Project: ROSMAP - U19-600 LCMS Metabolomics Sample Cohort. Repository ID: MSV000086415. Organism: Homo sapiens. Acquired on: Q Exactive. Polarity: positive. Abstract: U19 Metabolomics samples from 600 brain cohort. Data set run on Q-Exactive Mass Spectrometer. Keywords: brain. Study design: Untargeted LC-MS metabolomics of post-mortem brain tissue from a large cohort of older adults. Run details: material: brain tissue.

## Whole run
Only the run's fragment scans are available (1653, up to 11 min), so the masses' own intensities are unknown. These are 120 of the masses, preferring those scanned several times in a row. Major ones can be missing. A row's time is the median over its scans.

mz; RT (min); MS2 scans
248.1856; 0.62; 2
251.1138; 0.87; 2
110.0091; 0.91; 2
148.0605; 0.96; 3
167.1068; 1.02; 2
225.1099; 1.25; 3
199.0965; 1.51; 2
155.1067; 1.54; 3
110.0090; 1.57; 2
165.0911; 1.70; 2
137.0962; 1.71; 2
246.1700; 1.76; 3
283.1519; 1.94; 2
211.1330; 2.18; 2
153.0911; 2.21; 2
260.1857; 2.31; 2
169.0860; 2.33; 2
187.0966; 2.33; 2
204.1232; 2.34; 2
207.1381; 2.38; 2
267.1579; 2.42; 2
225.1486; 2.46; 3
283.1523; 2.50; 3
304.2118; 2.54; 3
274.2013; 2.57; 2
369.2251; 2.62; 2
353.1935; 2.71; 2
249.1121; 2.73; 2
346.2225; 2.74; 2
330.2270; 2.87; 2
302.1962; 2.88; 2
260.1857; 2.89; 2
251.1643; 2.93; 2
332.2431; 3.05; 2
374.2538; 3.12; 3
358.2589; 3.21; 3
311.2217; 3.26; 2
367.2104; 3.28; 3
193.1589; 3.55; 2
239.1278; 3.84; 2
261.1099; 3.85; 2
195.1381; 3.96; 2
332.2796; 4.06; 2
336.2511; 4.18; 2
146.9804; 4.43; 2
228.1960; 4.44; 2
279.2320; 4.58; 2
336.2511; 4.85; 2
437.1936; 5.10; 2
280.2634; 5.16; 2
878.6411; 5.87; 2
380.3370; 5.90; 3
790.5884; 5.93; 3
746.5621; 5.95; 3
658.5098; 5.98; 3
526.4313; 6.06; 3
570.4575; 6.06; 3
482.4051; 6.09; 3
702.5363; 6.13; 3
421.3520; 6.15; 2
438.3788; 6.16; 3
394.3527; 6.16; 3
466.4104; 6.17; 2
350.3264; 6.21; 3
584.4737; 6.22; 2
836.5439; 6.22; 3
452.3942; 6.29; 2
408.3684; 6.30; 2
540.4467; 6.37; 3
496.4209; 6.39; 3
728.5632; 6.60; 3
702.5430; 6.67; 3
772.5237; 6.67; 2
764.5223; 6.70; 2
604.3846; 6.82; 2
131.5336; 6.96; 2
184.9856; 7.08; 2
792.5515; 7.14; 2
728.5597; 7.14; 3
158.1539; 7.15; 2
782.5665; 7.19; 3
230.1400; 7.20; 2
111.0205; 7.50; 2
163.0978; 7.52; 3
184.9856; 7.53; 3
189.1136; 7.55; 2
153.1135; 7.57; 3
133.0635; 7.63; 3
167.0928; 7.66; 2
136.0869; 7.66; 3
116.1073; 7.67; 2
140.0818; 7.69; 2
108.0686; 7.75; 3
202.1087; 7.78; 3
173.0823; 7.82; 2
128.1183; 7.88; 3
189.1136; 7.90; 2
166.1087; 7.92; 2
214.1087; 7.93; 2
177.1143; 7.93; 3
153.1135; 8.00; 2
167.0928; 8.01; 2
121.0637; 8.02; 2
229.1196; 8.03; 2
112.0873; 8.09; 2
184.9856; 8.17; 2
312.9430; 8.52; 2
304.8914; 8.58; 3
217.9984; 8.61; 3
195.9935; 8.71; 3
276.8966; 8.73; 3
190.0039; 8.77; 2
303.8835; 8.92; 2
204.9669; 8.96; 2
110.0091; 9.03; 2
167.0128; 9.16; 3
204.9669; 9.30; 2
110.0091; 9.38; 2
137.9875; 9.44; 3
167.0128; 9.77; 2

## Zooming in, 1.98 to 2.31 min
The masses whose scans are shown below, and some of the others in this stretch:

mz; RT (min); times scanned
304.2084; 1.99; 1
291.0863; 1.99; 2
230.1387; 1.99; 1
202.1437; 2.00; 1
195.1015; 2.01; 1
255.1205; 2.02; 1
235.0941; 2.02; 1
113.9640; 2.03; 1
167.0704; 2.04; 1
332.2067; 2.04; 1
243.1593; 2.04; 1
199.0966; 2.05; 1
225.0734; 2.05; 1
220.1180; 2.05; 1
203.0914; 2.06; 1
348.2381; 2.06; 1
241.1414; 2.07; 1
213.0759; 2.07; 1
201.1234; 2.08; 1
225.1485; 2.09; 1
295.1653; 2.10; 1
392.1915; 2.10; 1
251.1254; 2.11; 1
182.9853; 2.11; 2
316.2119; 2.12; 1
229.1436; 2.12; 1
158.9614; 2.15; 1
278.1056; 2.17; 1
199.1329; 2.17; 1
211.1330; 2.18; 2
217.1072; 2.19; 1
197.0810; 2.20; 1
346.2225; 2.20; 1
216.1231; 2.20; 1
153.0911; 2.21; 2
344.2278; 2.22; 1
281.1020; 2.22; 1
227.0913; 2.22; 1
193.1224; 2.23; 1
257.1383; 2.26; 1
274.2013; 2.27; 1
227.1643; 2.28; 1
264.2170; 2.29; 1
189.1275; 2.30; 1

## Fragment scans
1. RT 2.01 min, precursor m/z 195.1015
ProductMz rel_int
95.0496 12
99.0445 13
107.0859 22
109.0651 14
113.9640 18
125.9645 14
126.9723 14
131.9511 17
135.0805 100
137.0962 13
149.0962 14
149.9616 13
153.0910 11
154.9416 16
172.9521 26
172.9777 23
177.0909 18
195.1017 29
The ion is C11H15O3+. Confidence 0.99.
Assigned peaks: m/z 195.1017 precursor | m/z 177.0909 C11H13O2+ loss of H2O | m/z 153.0910 C9H13O2+ loss of C2H2O | m/z 149.0962 C10H13O+ loss of CH2O2 | m/z 137.0962 C9H13O+ loss of C2H2O2 | m/z 135.0805 C9H11O+ loss of C2H4O2 | m/z 109.0651 C7H9O+ loss of C4H6O2 | m/z 107.0859 C8H11+ loss of C3H4O3 | m/z 99.0445 C5H7O2+ loss of C6H8O | m/z 95.0496 C6H7O+

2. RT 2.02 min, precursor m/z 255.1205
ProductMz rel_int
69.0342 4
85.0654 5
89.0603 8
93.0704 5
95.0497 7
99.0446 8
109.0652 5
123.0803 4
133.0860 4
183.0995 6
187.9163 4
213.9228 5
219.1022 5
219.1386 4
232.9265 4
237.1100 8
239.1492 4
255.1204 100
Best ion formula, uncertain: C11H20NaO5+. The call may need more than this one scan. Confidence 0.75.
Assigned peaks: m/z 255.1204 precursor | m/z 237.1100 C11H18NaO4+ loss of H2O | m/z 183.0995 C8H16NaO3+ loss of C3H4O2 | m/z 133.0860 C6H13O3+ | m/z 123.0803 C8H11O+ | m/z 109.0652 C7H9O+ | m/z 99.0446 C5H7O2+ | m/z 95.0497 C6H7O+ | m/z 93.0704 C7H9+ | m/z 89.0603 C4H9O2+ | m/z 85.0654 C5H9O+ | m/z 69.0342 C4H5O+

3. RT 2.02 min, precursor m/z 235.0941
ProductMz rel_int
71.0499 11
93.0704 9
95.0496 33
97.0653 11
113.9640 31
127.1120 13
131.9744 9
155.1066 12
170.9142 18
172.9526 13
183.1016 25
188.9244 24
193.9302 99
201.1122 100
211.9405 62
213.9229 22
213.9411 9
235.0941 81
The ion is C11H16NaO4+. Another ion of the same compound would help confirm this. Much of the strong signal is not assigned to this ion.

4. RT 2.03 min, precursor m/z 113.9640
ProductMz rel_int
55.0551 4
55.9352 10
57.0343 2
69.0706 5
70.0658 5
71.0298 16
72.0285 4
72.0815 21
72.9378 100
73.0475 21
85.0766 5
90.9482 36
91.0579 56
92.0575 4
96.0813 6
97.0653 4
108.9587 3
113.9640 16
Probably not a sample metabolite as such: iron adduct ion, FeC2H4NO+. Confidence 0.97.

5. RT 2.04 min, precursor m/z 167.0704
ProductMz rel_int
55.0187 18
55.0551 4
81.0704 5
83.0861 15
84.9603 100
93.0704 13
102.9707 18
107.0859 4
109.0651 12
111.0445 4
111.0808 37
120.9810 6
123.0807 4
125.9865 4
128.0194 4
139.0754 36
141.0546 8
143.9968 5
The ion is C9H11O3+. Confidence 0.99.
Assigned peaks: m/z 141.0546 C7H9O3+ loss of C2H2 | m/z 139.0754 C8H11O2+ loss of CO | m/z 111.0808 C7H11O+ loss of C2O2 | m/z 109.0651 C7H9O+ loss of C2H2O2 | m/z 93.0704 C7H9+ loss of C2H2O3 | m/z 83.0861 C6H11+ loss of C3O3 | m/z 81.0704 C6H9+ loss of C3H2O3 | m/z 55.0551 C4H7+ | m/z 55.0187 C3H3O+

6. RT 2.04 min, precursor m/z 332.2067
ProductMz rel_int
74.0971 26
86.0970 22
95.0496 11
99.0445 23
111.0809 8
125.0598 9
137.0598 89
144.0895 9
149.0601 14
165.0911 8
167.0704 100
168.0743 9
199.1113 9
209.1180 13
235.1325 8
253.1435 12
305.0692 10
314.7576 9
Best ion formula, uncertain: C16H30NO6+. Confidence 0.58.
Assigned peaks: m/z 253.1435 C14H21O4+ | m/z 167.0704 C9H11O3+ | m/z 165.0911 C10H13O2+ | m/z 149.0601 C9H9O2+ | m/z 137.0598 C8H9O2+ | m/z 125.0598 C7H9O2+ | m/z 111.0809 C7H11O+ | m/z 99.0445 C5H7O2+ | m/z 95.0496 C6H7O+ | m/z 86.0970 C5H12N+ | m/z 74.0971 C4H12N+

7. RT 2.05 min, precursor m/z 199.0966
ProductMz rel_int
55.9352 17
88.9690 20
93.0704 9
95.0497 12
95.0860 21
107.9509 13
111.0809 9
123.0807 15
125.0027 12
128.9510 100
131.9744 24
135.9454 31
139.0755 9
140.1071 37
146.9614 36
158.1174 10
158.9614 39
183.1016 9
Best ion formula, uncertain: C10H15O4+. This scan alone may not settle the call. Much of the strong signal is not assigned to this ion.

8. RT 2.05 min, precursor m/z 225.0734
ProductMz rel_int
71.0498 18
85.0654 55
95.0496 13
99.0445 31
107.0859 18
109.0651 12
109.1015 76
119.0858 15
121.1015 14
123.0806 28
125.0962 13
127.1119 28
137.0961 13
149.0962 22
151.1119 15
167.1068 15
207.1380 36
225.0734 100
Likely formula C9H14O5 ([M+Na]+, ion C9H14NaO5+). Confidence 0.76.
Assigned peaks: m/z 225.0734 precursor | m/z 123.0806 C8H11O+ | m/z 109.0651 C7H9O+ | m/z 107.0859 C8H11+ | m/z 99.0445 C5H7O2+ | m/z 95.0496 C6H7O+ | m/z 85.0654 C5H9O+ | m/z 71.0498 C4H7O+

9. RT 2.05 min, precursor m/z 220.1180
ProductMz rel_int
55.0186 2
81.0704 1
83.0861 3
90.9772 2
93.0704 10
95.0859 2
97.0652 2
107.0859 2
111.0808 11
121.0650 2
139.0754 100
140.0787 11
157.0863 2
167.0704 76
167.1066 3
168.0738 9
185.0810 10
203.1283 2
Elutes with scan 8, and together they fit one molecule, C9H14O5, as [M+Na]+ there and [M+NH4]+ here. That would make the ion C9H18NO5+.
Assigned peaks: m/z 185.0810 C9H13O4+ loss of H2O + NH3 | m/z 167.0704 C9H11O3+ loss of 2 H2O + NH3 | m/z 139.0754 C8H11O2+ | m/z 111.0808 C7H11O+ | m/z 93.0704 C7H9+
Possible structures for C9H14O5 [M+NH4]+ (probability): 4-oxononanedioic acid, O=C(O)CCCCC(=O)CCC(=O)O: 11% | 5-oxononanedioic acid, O=C(O)CCCC(=O)CCCC(=O)O: 5% | none of these: 84%

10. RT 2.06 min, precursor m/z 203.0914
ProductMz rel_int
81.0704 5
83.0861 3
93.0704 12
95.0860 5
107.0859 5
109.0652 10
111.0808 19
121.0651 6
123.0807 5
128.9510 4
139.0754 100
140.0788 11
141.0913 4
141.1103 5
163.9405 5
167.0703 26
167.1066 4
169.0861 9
Comes out with scan 8, and together they fit one molecule, C9H14O5, as [M+Na]+ there and [M+H]+ here. The ion is then C9H15O5+.
Assigned peaks: m/z 167.0703 C9H11O3+ loss of 2 H2O | m/z 139.0754 C8H11O2+ loss of CH2O2 + H2O | m/z 123.0807 C8H11O+ loss of CH4O4 | m/z 121.0651 C8H9O+ | m/z 111.0808 C7H11O+ loss of C2H4O4 | m/z 109.0652 C7H9O+ loss of C2H6O4 | m/z 107.0859 C8H11+ loss of CH4O5 | m/z 95.0860 C7H11+ | m/z 93.0704 C7H9+ | m/z 81.0704 C6H9+

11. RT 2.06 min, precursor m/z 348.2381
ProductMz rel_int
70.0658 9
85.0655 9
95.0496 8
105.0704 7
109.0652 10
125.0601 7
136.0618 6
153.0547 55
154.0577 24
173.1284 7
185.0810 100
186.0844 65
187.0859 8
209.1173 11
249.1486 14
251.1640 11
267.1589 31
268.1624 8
Best ion formula, uncertain: C17H34NO6+. The call may need more than this one scan. Confidence 0.57.
Assigned peaks: m/z 267.1589 C15H23O4+ | m/z 251.1640 C15H23O3+ | m/z 249.1486 C15H21O3+ | m/z 185.0810 C9H13O4+ | m/z 153.0547 C8H9O3+ | m/z 125.0601 C7H9O2+ | m/z 109.0652 C7H9O+ | m/z 105.0704 C8H9+ | m/z 95.0496 C6H7O+ | m/z 85.0655 C5H9O+

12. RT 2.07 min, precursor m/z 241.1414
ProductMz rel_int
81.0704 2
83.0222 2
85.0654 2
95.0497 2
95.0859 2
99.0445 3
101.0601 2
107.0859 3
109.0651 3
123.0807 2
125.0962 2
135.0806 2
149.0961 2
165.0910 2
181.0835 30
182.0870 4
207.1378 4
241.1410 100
Best ion formula, uncertain: C11H22NaO4+. Confidence 0.59.
Assigned peaks: m/z 241.1410 precursor | m/z 181.0835 C8H14NaO3+ loss of C3H8O | m/z 149.0961 C10H13O+ | m/z 135.0806 C9H11O+ | m/z 125.0962 C8H13O+ | m/z 123.0807 C8H11O+ | m/z 109.0651 C7H9O+ | m/z 107.0859 C8H11+ | m/z 101.0601 C5H9O2+ | m/z 99.0445 C5H7O2+ | m/z 95.0859 C7H11+ | m/z 95.0497 C6H7O+ | m/z 85.0654 C5H9O+ | m/z 81.0704 C6H9+

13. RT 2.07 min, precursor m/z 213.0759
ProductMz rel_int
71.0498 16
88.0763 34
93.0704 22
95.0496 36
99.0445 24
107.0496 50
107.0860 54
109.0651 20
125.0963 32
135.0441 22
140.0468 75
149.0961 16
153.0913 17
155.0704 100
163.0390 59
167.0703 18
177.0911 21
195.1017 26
Likely formula C10H12O5 ([M+H]+, ion C10H13O5+). Confidence 0.96.
Assigned peaks: m/z 167.0703 C9H11O3+ loss of CH2O2 | m/z 163.0390 C9H7O3+ | m/z 155.0704 C8H11O3+ loss of C2H2O2 | m/z 140.0468 C7H8O3+• | m/z 135.0441 C8H7O2+ loss of C2H6O3 | m/z 125.0963 C8H13O+ loss of C2O4 | m/z 109.0651 C7H9O+ | m/z 107.0860 C8H11+ | m/z 107.0496 C7H7O+ | m/z 99.0445 C5H7O2+ | m/z 95.0496 C6H7O+ | m/z 93.0704 C7H9+ | m/z 71.0498 C4H7O+
Possible structures for C10H12O5 [M+H]+ (probability): Danielone, COc1cc(C(=O)CO)cc(OC)c1O: 52% | 2-hydroxy-1-(3-hydroxy-2,4-dimethoxyphenyl)ethanone, COc1ccc(C(=O)CO)c(OC)c1O: 3% | none of these: 45%

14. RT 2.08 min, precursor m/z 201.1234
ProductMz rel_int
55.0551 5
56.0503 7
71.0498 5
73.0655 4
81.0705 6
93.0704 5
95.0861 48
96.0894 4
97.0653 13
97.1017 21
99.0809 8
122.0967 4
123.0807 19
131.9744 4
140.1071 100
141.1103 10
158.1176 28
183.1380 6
The ion is C9H17N2O3+. Confidence 1.00.
Assigned peaks: m/z 158.1176 C8H16NO2+ loss of HNCO | m/z 140.1071 C8H14NO+ loss of CH3NO2 | m/z 123.0807 C8H11O+ loss of CH6N2O2 | m/z 122.0967 C8H12N+ loss of CH5NO3 | m/z 99.0809 C6H11O+ | m/z 97.1017 C7H13+ | m/z 97.0653 C6H9O+ | m/z 95.0861 C7H11+ | m/z 93.0704 C7H9+ | m/z 81.0705 C6H9+ | m/z 73.0655 C4H9O+ | m/z 71.0498 C4H7O+ | m/z 56.0503 C3H6N+ | m/z 55.0551 C4H7+

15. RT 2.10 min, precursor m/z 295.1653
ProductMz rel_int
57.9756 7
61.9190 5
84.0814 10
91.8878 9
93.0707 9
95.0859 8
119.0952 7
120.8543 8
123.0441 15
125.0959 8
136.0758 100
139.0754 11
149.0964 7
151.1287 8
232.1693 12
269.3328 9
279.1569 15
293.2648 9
Likely formula C15H22N2O4 ([M+H]+, ion C15H23N2O4+). Confidence 0.81.
Assigned peaks: m/z 149.0964 C10H13O+ | m/z 139.0754 C8H11O2+ | m/z 136.0758 C8H10NO+ | m/z 125.0959 C8H13O+ | m/z 123.0441 C7H7O2+ | m/z 95.0859 C7H11+ | m/z 93.0707 C7H9+ | m/z 84.0814 C5H10N+

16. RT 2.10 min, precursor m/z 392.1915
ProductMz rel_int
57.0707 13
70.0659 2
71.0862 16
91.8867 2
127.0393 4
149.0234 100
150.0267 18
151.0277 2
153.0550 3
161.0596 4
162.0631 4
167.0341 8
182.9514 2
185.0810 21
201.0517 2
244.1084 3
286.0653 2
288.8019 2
Best ion formula, uncertain: C17H30NO9+. Confidence 0.60.
Assigned peaks: m/z 185.0810 C9H13O4+ | m/z 167.0341 C8H7O4+ | m/z 161.0596 C10H9O2+ | m/z 149.0234 C8H5O3+ | m/z 71.0862 C5H11+ | m/z 57.0707 C4H9+

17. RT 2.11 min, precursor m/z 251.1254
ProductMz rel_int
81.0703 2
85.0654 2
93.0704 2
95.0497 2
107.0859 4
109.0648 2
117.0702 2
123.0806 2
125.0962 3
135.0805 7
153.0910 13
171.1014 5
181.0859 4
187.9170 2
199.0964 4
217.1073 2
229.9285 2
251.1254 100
Likely formula C12H20O4 ([M+Na]+, ion C12H20NaO4+). Another ion of the same compound would help confirm this. Confidence 0.90.
Assigned peaks: m/z 251.1254 precursor | m/z 199.0964 C10H15O4+ loss of C2H5Na | m/z 181.0859 C10H13O3+ | m/z 171.1014 C9H15O3+ loss of C3H5NaO | m/z 153.0910 C9H13O2+ loss of C3H7NaO2 | m/z 135.0805 C9H11O+ | m/z 125.0962 C8H13O+ | m/z 123.0806 C8H11O+ | m/z 117.0702 C9H9+ | m/z 109.0648 C7H9O+ | m/z 107.0859 C8H11+ | m/z 95.0497 C6H7O+ | m/z 93.0704 C7H9+ | m/z 85.0654 C5H9O+ | m/z 81.0703 C6H9+

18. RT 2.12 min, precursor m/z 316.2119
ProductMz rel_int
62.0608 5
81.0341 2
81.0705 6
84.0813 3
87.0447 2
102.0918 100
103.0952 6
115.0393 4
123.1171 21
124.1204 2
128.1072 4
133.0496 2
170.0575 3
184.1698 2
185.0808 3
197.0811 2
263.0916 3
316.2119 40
Likely formula C16H29NO5 ([M+H]+, ion C16H30NO5+). Confidence 0.90. Likely class: Fatty Acyls.
Assigned peaks: m/z 316.2119 precursor | m/z 128.1072 C7H14NO+ | m/z 123.1171 C9H15+ | m/z 102.0918 C5H12NO+ | m/z 81.0705 C6H9+ | m/z 62.0608 C2H8NO+
Possible structures for C16H29NO5 [M+H]+ (probability): COC(=O)CCC(=O)OCCN1C(C)(C)CC(O)CC1(C)C: 11% | CC1(C)CC(OC(=O)CCCC(=O)O)CC(C)(C)N1CCO (in silico): 3% | COC(=O)CCC(=O)OC1CC(C)(C)N(CCO)C(C)(C)C1 (in silico): 3% | none of these: 83%

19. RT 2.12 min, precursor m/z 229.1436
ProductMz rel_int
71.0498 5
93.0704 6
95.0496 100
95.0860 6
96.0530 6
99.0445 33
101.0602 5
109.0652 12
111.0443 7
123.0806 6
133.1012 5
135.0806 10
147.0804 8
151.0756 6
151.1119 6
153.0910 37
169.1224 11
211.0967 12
Elutes with scan 17, and together they fit one molecule, C12H20O4, as [M+Na]+ there and [M+H]+ here. So this ion is probably C12H21O4+.
Assigned peaks: m/z 169.1224 C10H17O2+ loss of C2H4O2 | m/z 153.0910 C9H13O2+ loss of C3H8O2 | m/z 151.1119 C10H15O+ loss of C2H6O3 | m/z 151.0756 C9H11O2+ | m/z 147.0804 C10H11O+ | m/z 135.0806 C9H11O+ | m/z 133.1012 C10H13+ | m/z 123.0806 C8H11O+ | m/z 111.0443 C6H7O2+ | m/z 109.0652 C7H9O+ | m/z 101.0602 C5H9O2+ | m/z 99.0445 C5H7O2+ | m/z 95.0860 C7H11+ | m/z 95.0496 C6H7O+ | m/z 93.0704 C7H9+ | m/z 71.0498 C4H7O+

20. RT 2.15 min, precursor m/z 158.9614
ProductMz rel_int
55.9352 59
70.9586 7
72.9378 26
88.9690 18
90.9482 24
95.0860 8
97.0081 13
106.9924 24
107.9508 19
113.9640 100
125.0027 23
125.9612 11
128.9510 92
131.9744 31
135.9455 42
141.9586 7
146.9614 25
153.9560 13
Reads as salt cluster ion. Confidence 0.80.

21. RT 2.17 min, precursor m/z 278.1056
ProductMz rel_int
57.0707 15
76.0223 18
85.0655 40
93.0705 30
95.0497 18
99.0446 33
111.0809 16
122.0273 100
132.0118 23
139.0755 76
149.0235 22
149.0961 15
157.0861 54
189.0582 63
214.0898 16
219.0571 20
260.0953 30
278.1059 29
Likely formula C11H19NO5S ([M+H]+, ion C11H20NO5S+). Confidence 0.95. Likely class: Carboxylic acids and derivatives.
Assigned peaks: m/z 278.1059 precursor | m/z 260.0953 C11H18NO4S+ loss of H2O | m/z 214.0898 C10H16NO2S+ loss of CH2O2 + H2O | m/z 189.0582 C8H13O3S+ loss of C3H7NO2 | m/z 157.0861 C8H13O3+ | m/z 149.0961 C10H13O+ | m/z 149.0235 C8H5O3+ | m/z 139.0755 C8H11O2+ | m/z 132.0118 C4H6NO2S+ | m/z 122.0273 C3H8NO2S+ | m/z 111.0809 C7H11O+ | m/z 99.0446 C5H7O2+ | m/z 95.0497 C6H7O+ | m/z 93.0705 C7H9+ | m/z 85.0655 C5H9O+ | m/z 76.0223 C2H6NS+ | m/z 57.0707 C4H9+

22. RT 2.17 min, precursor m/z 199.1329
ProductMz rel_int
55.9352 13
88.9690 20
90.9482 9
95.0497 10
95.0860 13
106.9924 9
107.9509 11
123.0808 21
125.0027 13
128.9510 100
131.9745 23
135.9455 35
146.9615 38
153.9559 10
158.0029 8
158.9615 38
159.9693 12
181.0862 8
The ion is C11H19O3+. Another ion of the same compound would help confirm this. Much of the strong signal is not assigned to this ion.

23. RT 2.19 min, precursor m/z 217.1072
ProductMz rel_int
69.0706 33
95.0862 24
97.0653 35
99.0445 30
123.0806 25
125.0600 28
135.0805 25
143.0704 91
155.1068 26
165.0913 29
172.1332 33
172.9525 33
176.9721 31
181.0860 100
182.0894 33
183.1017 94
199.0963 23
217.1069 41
Likely formula C10H16O5 ([M+H]+, ion C10H17O5+). Confidence 0.70.
Assigned peaks: m/z 217.1069 precursor | m/z 199.0963 C10H15O4+ loss of H2O | m/z 181.0860 C10H13O3+ loss of 2 H2O | m/z 155.1068 C9H15O2+ loss of CH2O3 | m/z 143.0704 C7H11O3+ loss of C3H6O2 | m/z 135.0805 C9H11O+ | m/z 125.0600 C7H9O2+ loss of C3H8O3 | m/z 123.0806 C8H11O+ loss of C2H6O4 | m/z 99.0445 C5H7O2+ | m/z 97.0653 C6H9O+ | m/z 95.0862 C7H11+ | m/z 69.0706 C5H9+

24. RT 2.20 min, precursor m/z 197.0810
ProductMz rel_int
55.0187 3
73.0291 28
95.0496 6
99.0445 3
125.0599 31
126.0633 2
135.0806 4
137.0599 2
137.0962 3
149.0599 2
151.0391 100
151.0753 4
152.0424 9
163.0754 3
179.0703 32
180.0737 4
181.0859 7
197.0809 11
Tentatively beta-Hydroxypropiovanillone, COc1cc(C(=O)CCO)ccc1O (C10H12O4, [M+H]+). Confidence 0.56. Likely class: Organooxygen compounds.
Assigned peaks: m/z 197.0809 precursor | m/z 179.0703 C10H11O3+ loss of H2O | m/z 151.0753 C9H11O2+ loss of CH2O2 | m/z 151.0391 C8H7O3+ loss of C2H6O | m/z 135.0806 C9H11O+ loss of CH2O3 | m/z 125.0599 C7H9O2+ loss of C3H4O2 | m/z 95.0496 C6H7O+ | m/z 73.0291 C3H5O2+
Possible structures for C10H12O4 [M+H]+ (probability): beta-Hydroxypropiovanillone, COc1cc(C(=O)CCO)ccc1O: 56% | 3-hydroxy-1-(3-hydroxy-4-methoxyphenyl)propan-1-one, COc1ccc(C(=O)CCO)cc1O: 3% | none of these: 41%

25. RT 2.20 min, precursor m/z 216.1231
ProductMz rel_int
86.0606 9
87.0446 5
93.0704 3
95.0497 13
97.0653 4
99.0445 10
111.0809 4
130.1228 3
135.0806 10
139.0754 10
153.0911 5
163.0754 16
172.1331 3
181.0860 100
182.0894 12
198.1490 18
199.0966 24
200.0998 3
The ion is C10H18NO4+. Confidence 1.00.
Assigned peaks: m/z 199.0966 C10H15O4+ loss of NH3 | m/z 181.0860 C10H13O3+ loss of H2O + NH3 | m/z 163.0754 C10H11O2+ loss of 2 H2O + NH3 | m/z 153.0911 C9H13O2+ loss of CH5NO2 | m/z 139.0754 C8H11O2+ loss of C2H7NO2 | m/z 135.0806 C9H11O+ | m/z 99.0445 C5H7O2+ | m/z 97.0653 C6H9O+ | m/z 95.0497 C6H7O+ | m/z 87.0446 C4H7O2+

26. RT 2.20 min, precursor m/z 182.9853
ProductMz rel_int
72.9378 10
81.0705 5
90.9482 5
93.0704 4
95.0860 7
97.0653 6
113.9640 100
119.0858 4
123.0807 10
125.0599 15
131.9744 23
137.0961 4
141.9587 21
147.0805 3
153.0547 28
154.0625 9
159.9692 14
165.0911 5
Probably not a sample metabolite as such: iron adduct ion, FeC5H7N2O2+. Confidence 0.93.

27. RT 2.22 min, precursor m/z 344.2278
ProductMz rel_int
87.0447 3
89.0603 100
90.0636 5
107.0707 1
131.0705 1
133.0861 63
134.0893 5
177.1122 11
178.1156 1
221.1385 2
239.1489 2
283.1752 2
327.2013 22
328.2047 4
C14H30O8, seen as [M+NH4]+; assigned to heptaethylene glycol, OCCOCCOCCOCCOCCOCCOCCO. Confidence 0.96. Likely class: Organooxygen compounds.
Assigned peaks: m/z 177.1122 C8H17O4+ | m/z 133.0861 C6H13O3+ | m/z 89.0603 C4H9O2+
Possible structures for C14H30O8 [M+NH4]+ (probability): heptaethylene glycol, OCCOCCOCCOCCOCCOCCOCCO: 96% | none of these: 4%

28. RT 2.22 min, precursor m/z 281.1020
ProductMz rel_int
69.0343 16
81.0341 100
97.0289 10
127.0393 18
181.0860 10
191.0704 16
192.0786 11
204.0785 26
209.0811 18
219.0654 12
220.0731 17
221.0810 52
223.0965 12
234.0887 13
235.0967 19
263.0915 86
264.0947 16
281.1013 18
The ion is C14H17O6+. Confidence 0.99.
Assigned peaks: m/z 281.1013 precursor | m/z 263.0915 C14H15O5+ loss of H2O | m/z 235.0967 C13H15O4+ loss of CH2O2 | m/z 234.0887 C13H14O4+• | m/z 223.0965 C12H15O4+ loss of C2H2O2 | m/z 221.0810 C12H13O4+ loss of C2H4O2 | m/z 220.0731 C12H12O4+• | m/z 219.0654 C12H11O4+ loss of C2H6O2 | m/z 209.0811 C11H13O4+ loss of C3H4O2 | m/z 204.0785 C12H12O3+• | m/z 192.0786 C11H12O3+• | m/z 191.0704 C11H11O3+ loss of C3H6O3 | m/z 181.0860 C10H13O3+ | m/z 127.0393 C6H7O3+ | m/z 97.0289 C5H5O2+ | m/z 81.0341 C5H5O+ | m/z 69.0343 C4H5O+

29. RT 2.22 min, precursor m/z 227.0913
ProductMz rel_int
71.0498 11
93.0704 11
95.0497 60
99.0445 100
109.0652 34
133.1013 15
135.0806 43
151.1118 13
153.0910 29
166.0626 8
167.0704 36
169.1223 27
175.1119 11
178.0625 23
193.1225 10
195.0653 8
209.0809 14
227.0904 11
The ion is C11H15O5+. Confidence 0.99.
Assigned peaks: m/z 227.0904 precursor | m/z 209.0809 C11H13O4+ loss of H2O | m/z 195.0653 C10H11O4+ loss of CH4O | m/z 178.0625 C10H10O3+• | m/z 167.0704 C9H11O3+ loss of C2H4O2 | m/z 153.0910 C9H13O2+ loss of C2H2O3 | m/z 135.0806 C9H11O+ loss of C2H4O4 | m/z 109.0652 C7H9O+ | m/z 99.0445 C5H7O2+ | m/z 95.0497 C6H7O+ | m/z 93.0704 C7H9+ | m/z 71.0498 C4H7O+

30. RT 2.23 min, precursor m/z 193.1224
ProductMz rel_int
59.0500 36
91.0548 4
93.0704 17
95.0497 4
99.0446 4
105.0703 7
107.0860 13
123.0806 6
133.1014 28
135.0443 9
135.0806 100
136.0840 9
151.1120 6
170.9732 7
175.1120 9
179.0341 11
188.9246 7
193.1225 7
The ion is C12H17O2+. Confidence 1.00.
Assigned peaks: m/z 193.1225 precursor | m/z 175.1120 C12H15O+ loss of H2O | m/z 151.1120 C10H15O+ loss of C2H2O | m/z 135.0806 C9H11O+ loss of C3H6O | m/z 135.0443 C8H7O2+ loss of C4H10 | m/z 133.1014 C10H13+ loss of C2H4O2 | m/z 123.0806 C8H11O+ loss of C4H6O | m/z 107.0860 C8H11+ loss of C4H6O2 | m/z 105.0703 C8H9+ loss of C4H8O2 | m/z 99.0446 C5H7O2+ loss of C7H10 | m/z 93.0704 C7H9+ | m/z 59.0500 C3H7O+

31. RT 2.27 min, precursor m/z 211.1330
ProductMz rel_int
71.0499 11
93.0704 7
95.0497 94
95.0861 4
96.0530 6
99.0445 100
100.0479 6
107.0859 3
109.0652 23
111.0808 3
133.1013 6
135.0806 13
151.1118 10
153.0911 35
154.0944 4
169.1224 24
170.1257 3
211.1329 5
Appears at about the same time as scan 17, and the two masses fit one molecule, C12H20O4, as [M+Na]+ there and [M+H-H2O]+ here. The ion is then C12H19O3+.
Assigned peaks: m/z 211.1329 precursor | m/z 169.1224 C10H17O2+ loss of C2H2O | m/z 153.0911 C9H13O2+ loss of C3H6O | m/z 151.1118 C10H15O+ loss of C2H4O2 | m/z 135.0806 C9H11O+ loss of C3H8O2 | m/z 133.1013 C10H13+ loss of C2H6O3 | m/z 109.0652 C7H9O+ | m/z 99.0445 C5H7O2+ | m/z 95.0497 C6H7O+ | m/z 93.0704 C7H9+ | m/z 71.0499 C4H7O+

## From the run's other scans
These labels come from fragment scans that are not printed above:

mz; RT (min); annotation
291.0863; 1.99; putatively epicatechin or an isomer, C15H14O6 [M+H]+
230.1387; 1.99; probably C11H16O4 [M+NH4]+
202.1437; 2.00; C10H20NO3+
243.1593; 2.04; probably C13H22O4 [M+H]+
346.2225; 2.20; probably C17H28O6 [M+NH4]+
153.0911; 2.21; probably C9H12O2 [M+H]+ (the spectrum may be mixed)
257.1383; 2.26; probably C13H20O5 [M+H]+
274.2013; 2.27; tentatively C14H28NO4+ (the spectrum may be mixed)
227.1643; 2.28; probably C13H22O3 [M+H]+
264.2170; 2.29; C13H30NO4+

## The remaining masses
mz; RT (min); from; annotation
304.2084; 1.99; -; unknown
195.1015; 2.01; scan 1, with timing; probably [M+H-H2O]+ of the molecule that gives 230.1387 (C11H16O4)
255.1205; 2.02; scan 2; tentatively C11H20NaO5+
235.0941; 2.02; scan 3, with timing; probably [M+Na]+ of the molecule that gives 230.1387 (C11H16O4)
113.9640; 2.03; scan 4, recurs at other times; probably an iron adduct ion (perhaps background, or a peak's tail)
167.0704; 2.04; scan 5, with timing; probably [M+H-2H2O]+ of the molecule that gives 203.0914 (C9H14O5)
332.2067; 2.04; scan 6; tentatively C16H30NO6+
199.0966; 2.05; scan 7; tentatively C10H15O4+ (the spectrum may be mixed)
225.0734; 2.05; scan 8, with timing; probably [M+Na]+ of the molecule that gives 203.0914 (C9H14O5)
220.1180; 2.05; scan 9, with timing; probably [M+NH4]+ of the molecule that gives 203.0914 (C9H14O5)
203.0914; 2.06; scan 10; probably C9H14O5 [M+H]+
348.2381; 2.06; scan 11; tentatively C17H34NO6+
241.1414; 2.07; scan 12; tentatively C11H22NaO4+
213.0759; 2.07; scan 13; probably C10H12O5 [M+H]+
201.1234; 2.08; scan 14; C9H17N2O3+
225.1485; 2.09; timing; probably [M+H-H2O]+ of the molecule that gives 243.1593 (C13H22O4)
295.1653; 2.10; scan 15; probably C15H22N2O4 [M+H]+
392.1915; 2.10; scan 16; tentatively C17H30NO9+
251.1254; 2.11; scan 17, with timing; probably [M+Na]+ of the molecule that gives 229.1436 (C12H20O4)
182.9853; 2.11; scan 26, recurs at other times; probably an iron adduct ion (perhaps background, or a peak's tail)
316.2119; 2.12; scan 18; probably C16H29NO5 [M+H]+
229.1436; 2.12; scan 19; probably C12H20O4 [M+H]+
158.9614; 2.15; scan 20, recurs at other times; probably a salt cluster ion (perhaps background, or a peak's tail)
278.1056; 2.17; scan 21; probably C11H19NO5S [M+H]+
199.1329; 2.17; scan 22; probably C11H19O3+ (the spectrum may be mixed)
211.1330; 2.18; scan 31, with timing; probably [M+H-H2O]+ of the molecule that gives 229.1436 (C12H20O4)
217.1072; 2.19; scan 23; probably C10H16O5 [M+H]+
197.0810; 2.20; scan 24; tentatively beta-Hydroxypropiovanillone, C10H12O4 [M+H]+
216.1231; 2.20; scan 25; C10H18NO4+
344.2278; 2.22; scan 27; heptaethylene glycol, C14H30O8 [M+NH4]+, usually a lab contaminant
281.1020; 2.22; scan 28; C14H17O6+
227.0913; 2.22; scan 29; C11H15O5+
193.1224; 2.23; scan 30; C12H17O2+
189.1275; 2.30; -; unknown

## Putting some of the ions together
- At 1.99 min, 3 masses probably come from one molecule, C11H16O4: 230.1387 [M+NH4]+, 235.0941 [M+Na]+ and 195.1015 [M+H-H2O]+.
- At 2.04 min, 2 masses probably come from one molecule, C13H22O4: 243.1593 [M+H]+ and 225.1485 [M+H-H2O]+.
- At 2.06 min, 4 masses probably come from one molecule, C9H14O5: 203.0914 [M+H]+, 225.0734 [M+Na]+, 220.1180 [M+NH4]+ and 167.0704 [M+H-2H2O]+.
- At 2.12 min, 3 masses probably come from one molecule, C12H20O4: 229.1436 [M+H]+, 251.1254 [M+Na]+ and 211.1330 [M+H-H2O]+.